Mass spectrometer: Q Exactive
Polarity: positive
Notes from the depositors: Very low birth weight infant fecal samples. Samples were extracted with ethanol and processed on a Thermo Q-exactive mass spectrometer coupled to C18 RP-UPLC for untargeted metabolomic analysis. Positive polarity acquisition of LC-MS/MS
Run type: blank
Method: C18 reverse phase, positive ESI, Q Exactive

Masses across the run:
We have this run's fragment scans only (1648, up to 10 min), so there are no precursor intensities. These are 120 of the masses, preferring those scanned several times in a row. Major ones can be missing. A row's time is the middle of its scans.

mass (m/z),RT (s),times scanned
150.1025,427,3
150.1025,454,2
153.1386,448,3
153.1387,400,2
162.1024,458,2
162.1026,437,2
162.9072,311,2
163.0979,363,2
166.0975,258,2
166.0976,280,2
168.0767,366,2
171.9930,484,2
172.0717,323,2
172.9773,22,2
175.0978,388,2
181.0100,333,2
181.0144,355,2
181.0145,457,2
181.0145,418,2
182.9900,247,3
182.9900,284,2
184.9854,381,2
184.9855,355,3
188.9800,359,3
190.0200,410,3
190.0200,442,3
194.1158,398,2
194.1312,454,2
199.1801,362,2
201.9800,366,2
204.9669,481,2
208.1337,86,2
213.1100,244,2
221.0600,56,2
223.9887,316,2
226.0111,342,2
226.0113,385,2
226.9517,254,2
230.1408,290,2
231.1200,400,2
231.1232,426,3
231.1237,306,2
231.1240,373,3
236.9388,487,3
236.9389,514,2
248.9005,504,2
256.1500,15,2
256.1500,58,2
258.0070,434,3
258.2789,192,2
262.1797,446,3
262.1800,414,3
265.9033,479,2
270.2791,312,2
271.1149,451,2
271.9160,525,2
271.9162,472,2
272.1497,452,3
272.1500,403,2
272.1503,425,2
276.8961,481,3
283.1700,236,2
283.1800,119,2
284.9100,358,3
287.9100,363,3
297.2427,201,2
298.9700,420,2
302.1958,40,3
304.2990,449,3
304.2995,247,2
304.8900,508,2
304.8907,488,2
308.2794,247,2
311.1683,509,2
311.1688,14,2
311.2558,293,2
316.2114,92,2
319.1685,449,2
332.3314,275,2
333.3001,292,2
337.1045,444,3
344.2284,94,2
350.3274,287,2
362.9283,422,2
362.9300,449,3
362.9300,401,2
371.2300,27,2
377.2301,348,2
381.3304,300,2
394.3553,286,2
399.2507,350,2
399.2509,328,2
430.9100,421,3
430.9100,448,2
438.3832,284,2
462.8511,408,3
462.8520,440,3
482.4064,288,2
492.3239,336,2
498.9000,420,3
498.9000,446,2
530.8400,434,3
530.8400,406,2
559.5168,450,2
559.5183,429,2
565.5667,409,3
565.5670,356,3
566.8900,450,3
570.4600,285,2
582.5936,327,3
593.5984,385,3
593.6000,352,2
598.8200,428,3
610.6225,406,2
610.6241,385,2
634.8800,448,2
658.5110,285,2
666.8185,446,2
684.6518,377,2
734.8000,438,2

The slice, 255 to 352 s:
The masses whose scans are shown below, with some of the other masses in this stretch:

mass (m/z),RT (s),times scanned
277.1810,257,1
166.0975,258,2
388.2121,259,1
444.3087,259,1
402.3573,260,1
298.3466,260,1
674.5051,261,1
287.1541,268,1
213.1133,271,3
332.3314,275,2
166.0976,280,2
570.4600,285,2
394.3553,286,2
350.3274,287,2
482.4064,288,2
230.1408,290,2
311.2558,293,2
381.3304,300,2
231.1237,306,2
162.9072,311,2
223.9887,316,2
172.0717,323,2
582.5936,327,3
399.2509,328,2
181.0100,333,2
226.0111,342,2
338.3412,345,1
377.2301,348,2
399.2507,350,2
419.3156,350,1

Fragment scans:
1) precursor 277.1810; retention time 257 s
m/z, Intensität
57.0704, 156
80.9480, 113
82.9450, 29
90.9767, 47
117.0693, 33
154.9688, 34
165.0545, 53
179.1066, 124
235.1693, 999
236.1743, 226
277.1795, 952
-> Likely formula C17H24O3 ([M+H]+, ion C17H25O3+). Confidence 0.79.
Candidates for C17H24O3 [M+H]+, with the chance of each:
  0.38 (2,6-ditert-butyl-4-formylphenyl) acetate, CC(=O)Oc1c(C(C)(C)C)cc(C=O)cc1C(C)(C)C
  0.05 (2,4-ditert-butyl-6-formylphenyl) acetate, CC(=O)Oc1c(C=O)cc(C(C)(C)C)cc1C(C)(C)C
  0.03 (3,6-ditert-butyl-2-formylphenyl) acetate, CC(=O)Oc1c(C(C)(C)C)ccc(C(C)(C)C)c1C=O
  0.03 CC(=O)OC=C1C=C(C(C)(C)C)C(=O)C(C(C)(C)C)=C1
  0.51 something else
Fragment ions:
  57.0704 C4H9+
  165.0545 C9H9O3+
  179.1066 C11H15O2+
  235.1693 C15H23O2+
  277.1795 precursor

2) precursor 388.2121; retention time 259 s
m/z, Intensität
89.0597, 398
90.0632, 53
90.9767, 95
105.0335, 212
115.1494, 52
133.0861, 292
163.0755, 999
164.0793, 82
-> Best ion formula, uncertain: C22H30NO5+. Confidence 0.90.
Fragment ions:
  105.0335 C7H5O+
  163.0755 C10H11O2+

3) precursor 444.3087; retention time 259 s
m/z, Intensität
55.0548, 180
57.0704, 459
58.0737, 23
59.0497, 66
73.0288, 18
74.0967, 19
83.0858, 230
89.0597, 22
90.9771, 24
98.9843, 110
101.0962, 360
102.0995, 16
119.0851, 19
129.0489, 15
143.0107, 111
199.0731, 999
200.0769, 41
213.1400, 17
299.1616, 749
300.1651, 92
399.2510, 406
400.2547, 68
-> Likely formula C20H43O7P ([M+NH4]+, ion C20H47NO7P+). Confidence 0.88.
Fragment ions:
  55.0548 C4H7+
  57.0704 C4H9+
  59.0497 C3H7O+
  83.0858 C6H11+
  98.9843 H4O4P+
  101.0962 C6H13O+
  143.0107 C2H8O5P+
  199.0731 C6H16O5P+
  299.1616 C12H28O6P+
  399.2510 C18H40O7P+

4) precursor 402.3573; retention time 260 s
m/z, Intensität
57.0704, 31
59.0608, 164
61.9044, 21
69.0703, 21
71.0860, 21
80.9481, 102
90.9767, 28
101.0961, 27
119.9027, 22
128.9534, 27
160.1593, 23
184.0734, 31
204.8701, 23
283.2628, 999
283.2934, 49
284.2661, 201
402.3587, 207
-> [M]+ of C23H48NO4; a weak lead is 2-hexadecanoyloxyethyl-bis(2-hydroxyethyl)-methylazanium, CCCCCCCCCCCCCCCC(=O)OCC[N+](C)(CCO)CCO or something close to it. This scan alone may not settle the call. Confidence 0.64.
Fragment ions:
  283.2628 C18H35O2+
  402.3587 precursor

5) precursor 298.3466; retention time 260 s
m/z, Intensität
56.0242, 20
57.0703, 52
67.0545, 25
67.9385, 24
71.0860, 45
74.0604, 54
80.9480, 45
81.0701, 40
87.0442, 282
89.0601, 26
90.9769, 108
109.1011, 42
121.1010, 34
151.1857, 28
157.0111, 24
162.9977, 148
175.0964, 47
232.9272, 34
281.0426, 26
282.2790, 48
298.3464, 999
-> Best ion formula, uncertain: C20H44N+. The call may need more than this one scan.

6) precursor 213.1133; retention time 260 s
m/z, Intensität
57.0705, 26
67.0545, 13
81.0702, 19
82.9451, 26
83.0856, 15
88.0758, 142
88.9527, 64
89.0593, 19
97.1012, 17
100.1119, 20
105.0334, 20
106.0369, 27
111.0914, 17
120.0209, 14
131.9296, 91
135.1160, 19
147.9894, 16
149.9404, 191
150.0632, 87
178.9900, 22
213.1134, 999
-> Best ion formula, uncertain: C12H13N4+. Another ion of the same compound would help confirm this.

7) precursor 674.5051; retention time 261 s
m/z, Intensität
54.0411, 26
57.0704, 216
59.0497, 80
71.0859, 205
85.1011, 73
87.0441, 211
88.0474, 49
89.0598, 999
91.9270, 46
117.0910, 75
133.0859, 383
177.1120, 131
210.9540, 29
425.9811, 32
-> [M+NH4]+ of C33H68O12; a weak lead is CCCCCCCCCCCOCCOCCOCCOCCOCCOCCOCCOCCOCCOCCOCCO or something close to it. Confidence 0.65. Likely class: Organooxygen compounds.
Fragment ions:
  57.0704 C4H9+
  59.0497 C3H7O+
  71.0859 C5H11+
  85.1011 C6H13+
  87.0441 C4H7O2+
  89.0598 C4H9O2+
  117.0910 C6H13O2+
  133.0859 C6H13O3+
  177.1120 C8H17O4+

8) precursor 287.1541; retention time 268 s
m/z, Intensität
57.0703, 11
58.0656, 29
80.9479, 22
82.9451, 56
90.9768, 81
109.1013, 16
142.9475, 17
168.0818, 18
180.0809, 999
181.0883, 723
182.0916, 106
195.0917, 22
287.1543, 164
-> Likely formula C20H18N2 ([M+H]+, ion C20H19N2+). Confidence 0.85.
Fragment ions:
  180.0809 C13H10N+
  181.0883 C13H11N+•
  287.1543 precursor

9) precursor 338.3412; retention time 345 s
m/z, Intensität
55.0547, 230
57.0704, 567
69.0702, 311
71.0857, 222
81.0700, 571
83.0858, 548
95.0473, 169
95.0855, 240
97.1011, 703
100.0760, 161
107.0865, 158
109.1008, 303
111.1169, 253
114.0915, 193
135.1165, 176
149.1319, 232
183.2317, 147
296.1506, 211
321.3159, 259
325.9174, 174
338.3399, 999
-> [M+H]+ of FA 22:1 amide, C22H43NO. Confidence 0.92.
Fragment ions:
  55.0547 C4H7+
  57.0704 C4H9+
  69.0702 C5H9+
  71.0857 C5H11+
  81.0700 C6H9+
  83.0858 C6H11+
  95.0855 C7H11+
  97.1011 C7H13+
  100.0760 C5H10NO+
  107.0865 C8H11+
  109.1008 C8H13+
  111.1169 C8H15+
  114.0915 C6H12NO+
  135.1165 C10H15+
  149.1319 C11H17+
  321.3159 C22H41O+
  338.3399 precursor

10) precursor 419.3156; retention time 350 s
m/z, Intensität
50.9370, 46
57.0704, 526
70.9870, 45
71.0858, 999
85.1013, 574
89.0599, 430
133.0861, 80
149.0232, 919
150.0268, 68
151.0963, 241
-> The ion is best explained as C26H43O4+.
Fragment ions:
  57.0704 C4H9+
  71.0858 C5H11+
  85.1013 C6H13+
  149.0232 C8H5O3+
  151.0963 C6H15O4+

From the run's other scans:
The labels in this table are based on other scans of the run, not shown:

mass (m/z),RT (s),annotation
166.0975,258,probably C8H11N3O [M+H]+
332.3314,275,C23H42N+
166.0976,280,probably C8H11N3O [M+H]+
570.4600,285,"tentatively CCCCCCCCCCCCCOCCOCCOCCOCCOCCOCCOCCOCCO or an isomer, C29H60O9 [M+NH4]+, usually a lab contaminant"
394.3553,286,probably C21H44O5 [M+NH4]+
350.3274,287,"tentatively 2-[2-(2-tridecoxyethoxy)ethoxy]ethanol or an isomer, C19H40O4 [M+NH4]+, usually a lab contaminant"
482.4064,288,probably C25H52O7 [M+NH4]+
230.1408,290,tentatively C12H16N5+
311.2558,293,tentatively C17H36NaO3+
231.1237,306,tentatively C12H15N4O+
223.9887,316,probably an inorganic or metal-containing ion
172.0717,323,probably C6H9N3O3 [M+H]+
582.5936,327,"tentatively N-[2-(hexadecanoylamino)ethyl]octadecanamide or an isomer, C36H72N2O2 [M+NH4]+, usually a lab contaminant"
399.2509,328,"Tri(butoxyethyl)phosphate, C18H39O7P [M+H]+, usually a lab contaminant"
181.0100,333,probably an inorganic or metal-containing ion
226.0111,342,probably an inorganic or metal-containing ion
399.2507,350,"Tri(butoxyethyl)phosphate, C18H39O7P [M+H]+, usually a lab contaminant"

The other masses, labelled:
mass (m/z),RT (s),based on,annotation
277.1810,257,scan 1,probably C17H24O3 [M+H]+
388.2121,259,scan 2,tentatively C22H30NO5+
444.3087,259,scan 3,probably C20H43O7P [M+NH4]+
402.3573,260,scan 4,"tentatively 2-hexadecanoyloxyethyl-bis(2-hydroxyethyl)-methylazanium or an isomer, C23H48NO4 [M]+, usually a lab contaminant"
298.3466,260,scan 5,tentatively C20H44N+
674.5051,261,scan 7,"tentatively CCCCCCCCCCCOCCOCCOCCOCCOCCOCCOCCOCCOCCOCCOCCO or an isomer, C33H68O12 [M+NH4]+, usually a lab contaminant"
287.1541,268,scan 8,probably C20H18N2 [M+H]+
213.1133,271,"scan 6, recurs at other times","tentatively C12H13N4+ (perhaps background, or a peak's tail)"
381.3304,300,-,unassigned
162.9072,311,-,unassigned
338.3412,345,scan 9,"FA 22:1 amide, C22H43NO [M+H]+, usually a lab contaminant"
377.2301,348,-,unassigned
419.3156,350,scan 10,C26H43O4+